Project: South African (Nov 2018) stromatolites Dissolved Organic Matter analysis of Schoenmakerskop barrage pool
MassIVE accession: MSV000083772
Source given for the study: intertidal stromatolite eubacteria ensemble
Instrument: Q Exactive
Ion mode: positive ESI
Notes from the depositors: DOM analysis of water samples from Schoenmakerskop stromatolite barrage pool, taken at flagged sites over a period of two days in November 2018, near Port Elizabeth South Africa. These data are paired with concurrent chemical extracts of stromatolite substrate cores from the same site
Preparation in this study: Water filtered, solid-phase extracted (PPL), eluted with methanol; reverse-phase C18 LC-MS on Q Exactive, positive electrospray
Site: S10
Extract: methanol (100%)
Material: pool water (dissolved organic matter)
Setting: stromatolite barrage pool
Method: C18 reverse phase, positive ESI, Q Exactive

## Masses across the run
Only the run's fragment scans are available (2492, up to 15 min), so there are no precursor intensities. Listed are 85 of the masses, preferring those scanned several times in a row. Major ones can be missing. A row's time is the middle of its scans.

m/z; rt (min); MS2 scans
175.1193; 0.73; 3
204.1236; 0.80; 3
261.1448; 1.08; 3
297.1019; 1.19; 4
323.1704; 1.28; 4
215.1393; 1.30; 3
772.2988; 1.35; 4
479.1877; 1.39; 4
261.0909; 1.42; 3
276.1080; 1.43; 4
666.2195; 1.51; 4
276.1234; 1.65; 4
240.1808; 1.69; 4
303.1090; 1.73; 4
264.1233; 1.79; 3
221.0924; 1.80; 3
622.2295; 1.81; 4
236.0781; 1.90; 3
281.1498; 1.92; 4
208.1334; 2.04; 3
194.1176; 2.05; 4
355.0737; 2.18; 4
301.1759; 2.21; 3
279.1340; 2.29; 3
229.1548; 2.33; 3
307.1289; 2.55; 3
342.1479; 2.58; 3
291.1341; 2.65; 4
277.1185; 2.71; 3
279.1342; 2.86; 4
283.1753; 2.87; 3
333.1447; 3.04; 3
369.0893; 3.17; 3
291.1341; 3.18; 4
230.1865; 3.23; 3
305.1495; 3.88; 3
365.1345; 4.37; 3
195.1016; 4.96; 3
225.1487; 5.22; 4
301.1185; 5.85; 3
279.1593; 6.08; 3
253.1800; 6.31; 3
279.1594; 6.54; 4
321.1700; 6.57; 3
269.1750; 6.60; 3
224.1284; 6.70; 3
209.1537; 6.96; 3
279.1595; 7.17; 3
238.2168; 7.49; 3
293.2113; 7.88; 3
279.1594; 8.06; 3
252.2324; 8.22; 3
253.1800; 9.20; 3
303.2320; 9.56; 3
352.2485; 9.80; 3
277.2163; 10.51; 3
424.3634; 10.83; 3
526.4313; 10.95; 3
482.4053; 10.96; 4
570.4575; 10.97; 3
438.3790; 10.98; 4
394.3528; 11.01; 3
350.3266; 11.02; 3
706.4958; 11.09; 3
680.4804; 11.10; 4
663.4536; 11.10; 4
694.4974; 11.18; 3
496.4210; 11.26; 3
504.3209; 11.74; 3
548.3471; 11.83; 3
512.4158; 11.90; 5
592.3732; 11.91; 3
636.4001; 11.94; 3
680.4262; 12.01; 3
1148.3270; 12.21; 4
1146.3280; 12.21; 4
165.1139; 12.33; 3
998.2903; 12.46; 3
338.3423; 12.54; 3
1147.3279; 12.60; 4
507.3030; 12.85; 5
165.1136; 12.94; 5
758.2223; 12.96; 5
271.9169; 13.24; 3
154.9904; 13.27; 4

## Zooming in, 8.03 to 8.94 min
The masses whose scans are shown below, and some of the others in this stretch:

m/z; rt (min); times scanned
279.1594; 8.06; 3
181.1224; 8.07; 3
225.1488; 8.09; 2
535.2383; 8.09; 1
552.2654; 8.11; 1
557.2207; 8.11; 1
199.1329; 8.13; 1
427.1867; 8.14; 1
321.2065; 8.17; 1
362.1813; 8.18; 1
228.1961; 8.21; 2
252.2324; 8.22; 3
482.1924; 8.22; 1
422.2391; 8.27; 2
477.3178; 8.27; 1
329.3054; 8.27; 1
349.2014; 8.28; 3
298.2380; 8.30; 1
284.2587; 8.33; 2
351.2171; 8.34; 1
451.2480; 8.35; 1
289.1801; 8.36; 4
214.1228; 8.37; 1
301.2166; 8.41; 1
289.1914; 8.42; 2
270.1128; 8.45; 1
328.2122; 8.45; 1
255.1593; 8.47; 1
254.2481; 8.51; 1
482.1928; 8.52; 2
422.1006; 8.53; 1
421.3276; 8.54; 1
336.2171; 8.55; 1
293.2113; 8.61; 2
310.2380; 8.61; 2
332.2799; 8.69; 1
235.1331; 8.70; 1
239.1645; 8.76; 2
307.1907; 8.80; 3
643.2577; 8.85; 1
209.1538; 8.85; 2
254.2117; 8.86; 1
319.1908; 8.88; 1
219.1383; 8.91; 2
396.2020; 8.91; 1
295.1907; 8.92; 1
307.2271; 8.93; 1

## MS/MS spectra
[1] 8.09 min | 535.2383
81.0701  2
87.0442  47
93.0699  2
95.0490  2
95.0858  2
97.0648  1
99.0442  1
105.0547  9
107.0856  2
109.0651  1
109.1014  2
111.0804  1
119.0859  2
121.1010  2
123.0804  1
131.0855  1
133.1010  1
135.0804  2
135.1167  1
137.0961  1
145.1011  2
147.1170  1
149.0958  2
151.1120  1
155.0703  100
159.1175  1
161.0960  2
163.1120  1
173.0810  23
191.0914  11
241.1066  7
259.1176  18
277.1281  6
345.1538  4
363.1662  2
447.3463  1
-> [M+H]+ of C24H38O13, probably CC(O)CC(=O)OC(C)CC(=O)OC(C)CC(=O)OC(C)CC(=O)OC(C)CC(=O)OC(C)CC(=O)O. Class: Carboxylic acids and derivatives.
Assigned peaks:
  87.0442 C4H7O2+
  105.0547 C4H9O3+
  155.0703 C8H11O3+
  173.0810 C8H13O4+
  191.0914 C8H15O5+
  241.1066 C12H17O5+
  259.1176 C12H19O6+
  277.1281 C12H21O7+
  345.1538 C16H25O8+
Possible structures for C24H38O13 [M+H]+ (probability):
  CC(O)CC(=O)OC(C)CC(=O)OC(C)CC(=O)OC(C)CC(=O)OC(C)CC(=O)OC(C)CC(=O)O, p=72%
  something else, p=28%

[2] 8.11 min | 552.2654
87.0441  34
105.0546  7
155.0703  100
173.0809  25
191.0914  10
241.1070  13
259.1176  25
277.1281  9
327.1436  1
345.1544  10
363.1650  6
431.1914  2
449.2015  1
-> Appears at about the same time as scan 1, and the two masses fit one molecule, C24H38O13, as [M+H]+ there and [M+NH4]+ here. [M+NH4]+ of C24H38O13, probably CC(O)CC(=O)OC(C)CC(=O)OC(C)CC(=O)OC(C)CC(=O)OC(C)CC(=O)OC(C)CC(=O)O.
Assigned peaks:
  87.0441 C4H7O2+
  105.0546 C4H9O3+
  155.0703 C8H11O3+
  173.0809 C8H13O4+
  191.0914 C8H15O5+
  241.1070 C12H17O5+
  259.1176 C12H19O6+
  277.1281 C12H21O7+
  345.1544 C16H25O8+
  363.1650 C16H27O9+
Possible structures for C24H38O13 [M+NH4]+ (probability):
  CC(O)CC(=O)OC(C)CC(=O)OC(C)CC(=O)OC(C)CC(=O)OC(C)CC(=O)OC(C)CC(=O)O, p=76%
  something else, p=24%

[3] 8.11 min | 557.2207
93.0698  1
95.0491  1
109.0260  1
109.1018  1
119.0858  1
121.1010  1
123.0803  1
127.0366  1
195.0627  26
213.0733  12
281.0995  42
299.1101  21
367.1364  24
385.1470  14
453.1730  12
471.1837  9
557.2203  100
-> Appears at about the same time as scan 1, and the two masses fit one molecule, C24H38O13, as [M+H]+ there and [M+Na]+ here. [M+Na]+ of C24H38O13, probably CC(O)CC(=O)OC(C)CC(=O)OC(C)CC(=O)OC(C)CC(=O)OC(C)CC(=O)OC(C)CC(=O)O.
Assigned peaks:
  195.0627 C8H12NaO4+
  213.0733 C8H14NaO5+
  281.0995 C12H18NaO6+
  299.1101 C12H20NaO7+
  367.1364 C16H24NaO8+
  385.1470 C16H26NaO9+
  453.1730 C20H30NaO10+
  471.1837 C20H32NaO11+ loss of C4H6O2
  557.2203 C24H38NaO13+ (precursor)
Possible structures for C24H38O13 [M+Na]+ (probability):
  CC(O)CC(=O)OC(C)CC(=O)OC(C)CC(=O)OC(C)CC(=O)OC(C)CC(=O)OC(C)CC(=O)O, p=79%
  something else, p=21%

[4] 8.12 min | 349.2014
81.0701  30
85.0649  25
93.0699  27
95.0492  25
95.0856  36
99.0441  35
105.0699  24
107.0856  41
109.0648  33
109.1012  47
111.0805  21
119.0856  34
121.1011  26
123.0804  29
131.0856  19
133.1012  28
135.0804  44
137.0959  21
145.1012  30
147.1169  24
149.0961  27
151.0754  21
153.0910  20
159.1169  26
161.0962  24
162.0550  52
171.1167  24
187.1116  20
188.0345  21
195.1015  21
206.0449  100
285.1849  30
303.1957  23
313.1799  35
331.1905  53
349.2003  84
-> Likely formula C20H28O5 ([M+H]+, ion C20H29O5+).
Assigned peaks:
  81.0701 C6H9+
  85.0649 C5H9O+
  93.0699 C7H9+
  95.0492 C6H7O+
  95.0856 C7H11+
  99.0441 C5H7O2+
  105.0699 C8H9+
  107.0856 C8H11+
  109.0648 C7H9O+
  109.1012 C8H13+
  111.0805 C7H11O+
  119.0856 C9H11+
  123.0804 C8H11O+
  131.0856 C10H11+
  135.0804 C9H11O+
  137.0959 C9H13O+
  145.1012 C11H13+
  147.1169 C11H15+
  149.0961 C10H13O+
  151.0754 C9H11O2+
  153.0910 C9H13O2+
  159.1169 C12H15+
  161.0962 C11H13O+
  171.1167 C13H15+
  187.1116 C13H15O+
  195.1015 C11H15O3+
  285.1849 C19H25O2+ loss of CH2O2 + H2O
  303.1957 C19H27O3+ loss of CH2O2
  313.1799 C20H25O3+ loss of 2 H2O
  331.1905 C20H27O4+ loss of H2O
  349.2003 C20H29O5+ (precursor)

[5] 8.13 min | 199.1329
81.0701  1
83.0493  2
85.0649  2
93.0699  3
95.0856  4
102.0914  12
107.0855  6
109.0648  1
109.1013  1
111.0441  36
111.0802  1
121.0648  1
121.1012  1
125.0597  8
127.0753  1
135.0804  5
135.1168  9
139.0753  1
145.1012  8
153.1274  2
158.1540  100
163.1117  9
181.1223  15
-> Likely formula C11H18O3 ([M+H]+, ion C11H19O3+). Much of the strong signal is not assigned to this ion.

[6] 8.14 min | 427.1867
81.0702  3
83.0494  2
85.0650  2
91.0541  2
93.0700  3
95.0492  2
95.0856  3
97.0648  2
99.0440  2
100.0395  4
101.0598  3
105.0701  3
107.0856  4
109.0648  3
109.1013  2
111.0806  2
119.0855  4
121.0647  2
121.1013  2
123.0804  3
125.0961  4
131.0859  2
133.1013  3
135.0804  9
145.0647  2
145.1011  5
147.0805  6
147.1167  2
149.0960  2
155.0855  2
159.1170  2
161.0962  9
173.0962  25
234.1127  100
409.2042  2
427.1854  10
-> Tentatively CC(C)(c1ccc(OCC2CNC(=O)O2)cc1)c1ccc(OCC2CNC(=O)O2)cc1 (C23H26N2O6, [M+H]+).
Assigned peaks:
  135.0804 C9H11O+
  145.1011 C11H13+
  147.0805 C10H11O+
  161.0962 C11H13O+
  173.0962 C12H13O+
  234.1127 C13H16NO3+
  427.1854 C23H27N2O6+ (precursor)
Possible structures for C23H26N2O6 [M+H]+ (probability):
  CC(C)(c1ccc(OCC2CNC(=O)O2)cc1)c1ccc(OCC2CNC(=O)O2)cc1, p=53%
  something else, p=47%

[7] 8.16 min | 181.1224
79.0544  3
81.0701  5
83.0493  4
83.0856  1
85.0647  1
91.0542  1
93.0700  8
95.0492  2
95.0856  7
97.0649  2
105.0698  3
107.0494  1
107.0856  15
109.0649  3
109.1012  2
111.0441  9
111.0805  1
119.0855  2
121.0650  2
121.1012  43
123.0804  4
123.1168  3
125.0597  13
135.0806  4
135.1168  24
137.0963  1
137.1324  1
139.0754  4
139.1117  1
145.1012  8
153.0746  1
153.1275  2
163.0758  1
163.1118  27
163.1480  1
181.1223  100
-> [M+H]+ of C11H16O2; probably Dihydroactinidiolide, CC1(C)CCCC2(C)OC(=O)C=C12 or a near isomer.
Assigned peaks:
  79.0544 C6H7+
  81.0701 C6H9+
  83.0493 C5H7O+ loss of C6H10O
  93.0700 C7H9+ loss of C4H8O2
  95.0492 C6H7O+ loss of C5H10O
  95.0856 C7H11+ loss of C4H6O2
  97.0649 C6H9O+ loss of C5H8O
  105.0698 C8H9+ loss of C3H8O2
  107.0856 C8H11+ loss of C3H6O2
  109.0649 C7H9O+ loss of C4H8O
  109.1012 C8H13+ loss of C3H4O2
  111.0441 C6H7O2+ loss of C5H10
  119.0855 C9H11+ loss of C2H6O2
  121.0650 C8H9O+ loss of C3H8O
  123.0804 C8H11O+ loss of C3H6O
  123.1168 C9H15+ loss of C2H2O2
  125.0597 C7H9O2+ loss of C4H8
  135.0806 C9H11O+ loss of C2H6O
  135.1168 C10H15+ loss of CH2O2
  139.0754 C8H11O2+ loss of C3H6
  145.1012 C11H13+ loss of 2 H2O
  163.1118 C11H15O+ loss of H2O
  181.1223 C11H17O2+ (precursor)
Possible structures for C11H16O2 [M+H]+ (probability):
  Dihydroactinidiolide, CC1(C)CCCC2(C)OC(=O)C=C12, p=41%
  something else, p=59%

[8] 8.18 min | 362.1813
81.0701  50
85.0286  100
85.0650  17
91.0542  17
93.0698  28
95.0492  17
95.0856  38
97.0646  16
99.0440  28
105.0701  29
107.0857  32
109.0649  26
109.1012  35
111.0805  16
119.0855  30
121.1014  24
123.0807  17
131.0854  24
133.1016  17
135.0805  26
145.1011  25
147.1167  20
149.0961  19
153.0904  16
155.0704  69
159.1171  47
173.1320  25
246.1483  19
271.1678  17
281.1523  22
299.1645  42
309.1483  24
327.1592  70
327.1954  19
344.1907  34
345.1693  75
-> Likely formula C16H24O8 ([M+NH4]+, ion C16H28NO8+). This scan alone may not settle the call.
Assigned peaks:
  81.0701 C6H9+
  85.0286 C4H5O2+
  85.0650 C5H9O+
  91.0542 C7H7+
  93.0698 C7H9+
  95.0492 C6H7O+
  95.0856 C7H11+
  97.0646 C6H9O+
  99.0440 C5H7O2+
  105.0701 C8H9+
  107.0857 C8H11+
  109.0649 C7H9O+
  109.1012 C8H13+
  111.0805 C7H11O+
  119.0855 C9H11+
  123.0807 C8H11O+
  131.0854 C10H11+
  135.0805 C9H11O+
  145.1011 C11H13+
  147.1167 C11H15+
  149.0961 C10H13O+
  153.0904 C9H13O2+
  155.0704 C8H11O3+
  159.1171 C12H15+
  173.1320 C13H17+
  246.1483 C15H20NO2+
Possible structures for C16H24O8 [M+NH4]+ (probability):
  CC1CC(=O)OC(C)CC(=O)OC(C)CC(=O)OC(C)CC(=O)O1, p=47%
  something else, p=53%

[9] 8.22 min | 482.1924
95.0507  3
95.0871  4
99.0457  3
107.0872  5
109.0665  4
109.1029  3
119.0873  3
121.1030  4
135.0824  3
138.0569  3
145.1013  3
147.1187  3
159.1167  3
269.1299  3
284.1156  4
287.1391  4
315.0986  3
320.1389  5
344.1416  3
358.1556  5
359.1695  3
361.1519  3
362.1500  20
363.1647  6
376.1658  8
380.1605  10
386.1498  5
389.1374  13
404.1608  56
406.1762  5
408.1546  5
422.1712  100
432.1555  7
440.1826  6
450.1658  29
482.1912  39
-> Likely formula C25H27N3O7 ([M+H]+, ion C25H28N3O7+).
Assigned peaks:
  287.1391 C16H19N2O3+
  320.1389 C19H18N3O2+
  358.1556 C22H20N3O2+
  362.1500 C21H20N3O3+
  376.1658 C22H22N3O3+
  380.1605 C21H22N3O4+
  386.1498 C23H20N3O3+
  389.1374 C24H21O5+ loss of CH7N3O2
  404.1608 C23H22N3O4+ loss of C2H6O3
  406.1762 C23H24N3O4+ loss of C2H4O3
  408.1546 C22H22N3O5+ loss of C3H6O2
  422.1712 C23H24N3O5+ loss of C2H4O2
  432.1555 C24H22N3O5+
  440.1826 C23H26N3O6+ loss of C2H2O
  450.1658 C24H24N3O6+ loss of CH4O
  482.1912 C25H28N3O7+ (precursor)

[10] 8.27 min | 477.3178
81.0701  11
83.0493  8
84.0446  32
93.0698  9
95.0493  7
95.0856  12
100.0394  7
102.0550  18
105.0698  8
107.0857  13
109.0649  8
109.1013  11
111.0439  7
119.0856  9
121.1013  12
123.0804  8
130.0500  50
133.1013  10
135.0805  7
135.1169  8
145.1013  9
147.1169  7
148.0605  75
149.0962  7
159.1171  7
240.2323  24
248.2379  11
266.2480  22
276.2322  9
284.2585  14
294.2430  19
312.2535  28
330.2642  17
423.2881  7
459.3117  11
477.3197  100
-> Fragments with one fitting formula: 159.1171 C12H15+, 149.0962 C10H13O+, 148.0605 C5H10NO4+, 147.1169 C11H15+, 145.1013 C11H13+, 135.1169 C10H15+, 135.0805 C9H11O+, 130.0500 C5H8NO3+, 123.0804 C8H11O+, 119.0856 C9H11+, 111.0439 C6H7O2+, 109.1013 C8H13+, 109.0649 C7H9O+, 107.0857 C8H11+, 105.0698 C8H9+, 102.0550 C4H8NO2+, 100.0394 C4H6NO2+, 95.0856 C7H11+, 95.0493 C6H7O+, 93.0698 C7H9+, 84.0446 C4H6NO+, 83.0493 C5H7O+, 81.0701 C6H9+. Possible markers: 84.0446 (glutamate or glutamine fragment). No formula scored well. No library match.

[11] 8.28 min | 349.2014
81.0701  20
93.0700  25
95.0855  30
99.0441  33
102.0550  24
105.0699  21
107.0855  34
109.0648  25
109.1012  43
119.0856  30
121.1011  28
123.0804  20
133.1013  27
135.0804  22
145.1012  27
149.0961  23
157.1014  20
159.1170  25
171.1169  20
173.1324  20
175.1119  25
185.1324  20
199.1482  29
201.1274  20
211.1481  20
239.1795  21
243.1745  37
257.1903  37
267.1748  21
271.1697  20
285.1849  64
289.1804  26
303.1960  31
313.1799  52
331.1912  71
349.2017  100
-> Likely formula C20H28O5 ([M+H]+, ion C20H29O5+).
Assigned peaks:
  81.0701 C6H9+
  93.0700 C7H9+
  95.0855 C7H11+
  99.0441 C5H7O2+
  105.0699 C8H9+
  107.0855 C8H11+
  109.0648 C7H9O+
  109.1012 C8H13+
  119.0856 C9H11+
  123.0804 C8H11O+
  135.0804 C9H11O+
  145.1012 C11H13+
  149.0961 C10H13O+
  157.1014 C12H13+
  159.1170 C12H15+
  171.1169 C13H15+
  173.1324 C13H17+
  175.1119 C12H15O+
  185.1324 C14H17+
  199.1482 C15H19+
  201.1274 C14H17O+
  211.1481 C16H19+
  239.1795 C18H23+
  243.1745 C17H23O+
  257.1903 C18H25O+ loss of C2H4O4
  267.1748 C19H23O+
  271.1697 C18H23O2+ loss of C2H6O3
  285.1849 C19H25O2+ loss of CH2O2 + H2O
  289.1804 C18H25O3+ loss of C2H4O2
  303.1960 C19H27O3+ loss of CH2O2
  313.1799 C20H25O3+ loss of 2 H2O
  331.1912 C20H27O4+ loss of H2O
  349.2017 C20H29O5+ (precursor)

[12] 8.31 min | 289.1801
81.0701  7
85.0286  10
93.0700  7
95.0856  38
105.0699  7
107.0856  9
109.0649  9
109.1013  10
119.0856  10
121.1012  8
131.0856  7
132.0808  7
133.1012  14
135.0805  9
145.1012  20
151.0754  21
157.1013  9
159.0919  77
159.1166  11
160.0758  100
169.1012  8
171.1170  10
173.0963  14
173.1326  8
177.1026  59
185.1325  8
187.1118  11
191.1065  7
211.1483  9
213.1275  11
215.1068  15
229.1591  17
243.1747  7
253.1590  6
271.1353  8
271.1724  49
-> Ion formula C18H25O3+; adduct and structure open.

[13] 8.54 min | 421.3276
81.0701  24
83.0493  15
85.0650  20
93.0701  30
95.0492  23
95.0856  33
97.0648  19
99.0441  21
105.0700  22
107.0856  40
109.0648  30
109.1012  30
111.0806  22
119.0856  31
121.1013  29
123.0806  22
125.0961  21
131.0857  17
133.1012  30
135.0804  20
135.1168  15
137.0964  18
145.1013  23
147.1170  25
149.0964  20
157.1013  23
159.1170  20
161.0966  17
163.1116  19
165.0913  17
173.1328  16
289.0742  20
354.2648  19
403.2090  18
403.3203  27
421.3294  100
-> Best ion formula, uncertain: C21H45N2O6+. This scan alone may not settle the call.
Assigned peaks:
  81.0701 C6H9+
  83.0493 C5H7O+
  85.0650 C5H9O+
  93.0701 C7H9+
  95.0492 C6H7O+
  95.0856 C7H11+
  97.0648 C6H9O+
  99.0441 C5H7O2+
  105.0700 C8H9+
  107.0856 C8H11+
  109.0648 C7H9O+
  109.1012 C8H13+
  111.0806 C7H11O+
  119.0856 C9H11+
  123.0806 C8H11O+
  125.0961 C8H13O+
  131.0857 C10H11+
  135.0804 C9H11O+
  135.1168 C10H15+
  137.0964 C9H13O+
  145.1013 C11H13+
  147.1170 C11H15+
  149.0964 C10H13O+
  157.1013 C12H13+
  159.1170 C12H15+
  161.0966 C11H13O+
  163.1116 C11H15O+
  165.0913 C10H13O2+
  173.1328 C13H17+
  354.2648 C20H36NO4+
  421.3294 C21H45N2O6+ (precursor)

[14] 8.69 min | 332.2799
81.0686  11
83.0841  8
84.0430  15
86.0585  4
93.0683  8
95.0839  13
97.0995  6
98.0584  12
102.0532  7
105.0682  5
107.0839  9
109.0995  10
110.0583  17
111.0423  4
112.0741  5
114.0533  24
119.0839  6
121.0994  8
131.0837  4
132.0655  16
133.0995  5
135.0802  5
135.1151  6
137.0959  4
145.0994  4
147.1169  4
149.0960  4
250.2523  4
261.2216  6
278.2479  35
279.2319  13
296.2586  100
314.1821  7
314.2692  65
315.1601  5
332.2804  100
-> Likely formula C18H37NO4 ([M+H]+, ion C18H38NO4+). This scan alone may not settle the call.
Assigned peaks:
  132.0655 C5H10NO3+
  135.0802 C9H11O+
  147.1169 C11H15+
  149.0960 C10H13O+
  261.2216 C18H29O+
  278.2479 C18H32NO+ loss of 3 H2O
  279.2319 C18H31O2+ loss of 2 H2O + NH3
  296.2586 C18H34NO2+ loss of 2 H2O
  314.2692 C18H36NO3+ loss of H2O
  332.2804 C18H38NO4+ (precursor)

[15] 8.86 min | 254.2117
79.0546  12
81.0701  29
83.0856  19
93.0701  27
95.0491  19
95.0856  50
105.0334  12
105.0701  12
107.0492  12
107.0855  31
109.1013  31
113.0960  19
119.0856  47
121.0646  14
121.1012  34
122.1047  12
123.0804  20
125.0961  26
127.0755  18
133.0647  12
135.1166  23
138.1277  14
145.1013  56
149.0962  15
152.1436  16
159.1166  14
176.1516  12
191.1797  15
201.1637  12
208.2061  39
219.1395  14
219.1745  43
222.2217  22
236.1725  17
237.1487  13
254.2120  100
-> Ion formula C15H28NO2+; adduct and structure open.
Assigned peaks:
  79.0546 C6H7+
  81.0701 C6H9+
  83.0856 C6H11+
  93.0701 C7H9+
  95.0491 C6H7O+
  95.0856 C7H11+
  105.0334 C7H5O+
  105.0701 C8H9+
  107.0492 C7H7O+
  107.0855 C8H11+
  109.1013 C8H13+
  113.0960 C7H13O+
  119.0856 C9H11+
  121.0646 C8H9O+
  123.0804 C8H11O+
  125.0961 C8H13O+
  127.0755 C7H11O2+
  133.0647 C9H9O+
  135.1166 C10H15+
  152.1436 C10H18N+
  159.1166 C12H15+
  191.1797 C14H23+ loss of CH5NO2
  201.1637 C15H21+ loss of 2 H2O + NH3
  208.2061 C14H26N+ loss of CH2O2
  219.1745 C15H23O+ loss of H2O + NH3
  254.2120 C15H28NO2+ (precursor)

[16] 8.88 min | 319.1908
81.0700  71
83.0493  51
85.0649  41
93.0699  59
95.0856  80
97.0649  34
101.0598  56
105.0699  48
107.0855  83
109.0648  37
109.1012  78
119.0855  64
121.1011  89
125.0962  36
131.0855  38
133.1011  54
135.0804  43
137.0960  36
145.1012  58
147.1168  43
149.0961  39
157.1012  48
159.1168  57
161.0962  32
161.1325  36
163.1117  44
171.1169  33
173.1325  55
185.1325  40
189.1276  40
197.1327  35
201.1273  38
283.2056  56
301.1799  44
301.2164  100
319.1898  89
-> Best ion formula, uncertain: C19H27O4+.
Assigned peaks:
  81.0700 C6H9+
  83.0493 C5H7O+
  85.0649 C5H9O+
  93.0699 C7H9+
  95.0856 C7H11+
  97.0649 C6H9O+
  101.0598 C5H9O2+
  105.0699 C8H9+
  107.0855 C8H11+
  109.0648 C7H9O+
  109.1012 C8H13+
  119.0855 C9H11+
  125.0962 C8H13O+
  131.0855 C10H11+
  135.0804 C9H11O+
  137.0960 C9H13O+
  145.1012 C11H13+
  147.1168 C11H15+
  149.0961 C10H13O+
  157.1012 C12H13+
  159.1168 C12H15+
  161.0962 C11H13O+
  161.1325 C12H17+
  163.1117 C11H15O+
  171.1169 C13H15+
  173.1325 C13H17+
  185.1325 C14H17+
  189.1276 C13H17O+
  197.1327 C15H17+
  201.1273 C14H17O+
  301.1799 C19H25O3+ loss of H2O
  319.1898 C19H27O4+ (precursor)

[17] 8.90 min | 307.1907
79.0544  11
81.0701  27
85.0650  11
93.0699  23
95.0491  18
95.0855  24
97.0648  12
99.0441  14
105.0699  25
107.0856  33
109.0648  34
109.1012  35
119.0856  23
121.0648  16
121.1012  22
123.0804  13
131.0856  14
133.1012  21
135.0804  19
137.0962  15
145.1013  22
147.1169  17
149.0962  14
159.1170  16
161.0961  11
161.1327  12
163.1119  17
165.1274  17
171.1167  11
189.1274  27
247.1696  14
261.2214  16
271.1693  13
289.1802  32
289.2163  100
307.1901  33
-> Ion formula C18H27O4+; adduct and structure open.
Assigned peaks:
  79.0544 C6H7+
  81.0701 C6H9+
  85.0650 C5H9O+
  93.0699 C7H9+
  95.0491 C6H7O+
  95.0855 C7H11+
  97.0648 C6H9O+
  99.0441 C5H7O2+
  105.0699 C8H9+
  107.0856 C8H11+
  109.0648 C7H9O+
  109.1012 C8H13+
  119.0856 C9H11+
  121.0648 C8H9O+
  123.0804 C8H11O+
  131.0856 C10H11+
  135.0804 C9H11O+
  137.0962 C9H13O+
  145.1013 C11H13+
  147.1169 C11H15+
  149.0962 C10H13O+
  159.1170 C12H15+
  161.0961 C11H13O+
  161.1327 C12H17+
  163.1119 C11H15O+
  165.1274 C11H17O+
  171.1167 C13H15+
  189.1274 C13H17O+
  247.1696 C16H23O2+ loss of C2H4O2
  271.1693 C18H23O2+ loss of 2 H2O
  289.1802 C18H25O3+ loss of H2O
  307.1901 C18H27O4+ (precursor)

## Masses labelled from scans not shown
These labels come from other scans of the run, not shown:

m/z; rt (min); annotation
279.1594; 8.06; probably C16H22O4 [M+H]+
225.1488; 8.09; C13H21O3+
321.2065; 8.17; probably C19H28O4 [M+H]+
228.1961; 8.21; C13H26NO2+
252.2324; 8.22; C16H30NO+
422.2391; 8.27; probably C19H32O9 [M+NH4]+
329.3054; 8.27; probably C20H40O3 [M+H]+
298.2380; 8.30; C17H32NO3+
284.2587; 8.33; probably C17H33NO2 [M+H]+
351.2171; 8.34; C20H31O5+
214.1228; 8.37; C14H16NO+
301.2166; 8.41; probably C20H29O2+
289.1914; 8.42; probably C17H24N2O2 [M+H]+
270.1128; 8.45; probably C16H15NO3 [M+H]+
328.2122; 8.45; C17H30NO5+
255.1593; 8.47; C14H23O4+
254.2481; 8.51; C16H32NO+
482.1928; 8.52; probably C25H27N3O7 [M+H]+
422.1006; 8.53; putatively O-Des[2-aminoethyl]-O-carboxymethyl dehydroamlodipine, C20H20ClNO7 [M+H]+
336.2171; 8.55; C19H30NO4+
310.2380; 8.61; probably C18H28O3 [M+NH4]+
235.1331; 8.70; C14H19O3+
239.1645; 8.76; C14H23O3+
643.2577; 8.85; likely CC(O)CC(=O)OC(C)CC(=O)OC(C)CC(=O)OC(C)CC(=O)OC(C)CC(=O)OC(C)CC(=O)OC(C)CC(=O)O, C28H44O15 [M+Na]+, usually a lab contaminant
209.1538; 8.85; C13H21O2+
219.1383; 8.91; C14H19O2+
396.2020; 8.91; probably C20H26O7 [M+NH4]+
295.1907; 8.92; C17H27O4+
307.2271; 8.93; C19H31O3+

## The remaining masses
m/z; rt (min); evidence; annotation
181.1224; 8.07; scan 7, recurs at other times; likely Dihydroactinidiolide or an isomer, C11H16O2 [M+H]+ (perhaps background, or a peak's tail)
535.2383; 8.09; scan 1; likely CC(O)CC(=O)OC(C)CC(=O)OC(C)CC(=O)OC(C)CC(=O)OC(C)CC(=O)OC(C)CC(=O)O, C24H38O13 [M+H]+, usually a lab contaminant
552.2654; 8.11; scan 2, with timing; probably [M+NH4]+ of the molecule that gives 535.2383 (C24H38O13), usually a lab contaminant
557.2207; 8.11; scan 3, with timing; probably [M+Na]+ of the molecule that gives 535.2383 (C24H38O13), usually a lab contaminant
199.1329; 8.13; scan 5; probably C11H18O3 [M+H]+ (the spectrum may be mixed)
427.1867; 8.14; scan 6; tentatively CC(C)(c1ccc(OCC2CNC(=O)O2)cc1)c1ccc(OCC2CNC(=O)O2)cc1, C23H26N2O6 [M+H]+, usually a lab contaminant
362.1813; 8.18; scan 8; probably C16H24O8 [M+NH4]+
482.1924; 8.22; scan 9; probably C25H27N3O7 [M+H]+
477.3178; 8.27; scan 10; no label
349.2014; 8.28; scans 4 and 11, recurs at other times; probably C20H28O5 [M+H]+ (perhaps background, or a peak's tail)
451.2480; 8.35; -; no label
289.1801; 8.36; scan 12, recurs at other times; probably C18H25O3+ (perhaps background, or a peak's tail)
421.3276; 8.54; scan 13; tentatively C21H45N2O6+
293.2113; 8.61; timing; probably [M+H]+ of the molecule that gives 310.2380 (C18H28O3)
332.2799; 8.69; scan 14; probably C18H37NO4 [M+H]+
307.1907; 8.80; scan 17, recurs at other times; C18H27O4+ (perhaps background, or a peak's tail)
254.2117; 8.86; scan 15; C15H28NO2+
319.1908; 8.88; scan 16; tentatively C19H27O4+

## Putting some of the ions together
- At 8.09 min, 3 masses probably come from one molecule, likely CC(O)CC(=O)OC(C)CC(=O)OC(C)CC(=O)OC(C)CC(=O)OC(C)CC(=O)OC(C)CC(=O)O (C24H38O13), usually a lab contaminant: 535.2383 [M+H]+, 557.2207 [M+Na]+ and 552.2654 [M+NH4]+.
- At 8.61 min, 2 masses probably come from one molecule, C18H28O3: 310.2380 [M+NH4]+ and 293.2113 [M+H]+.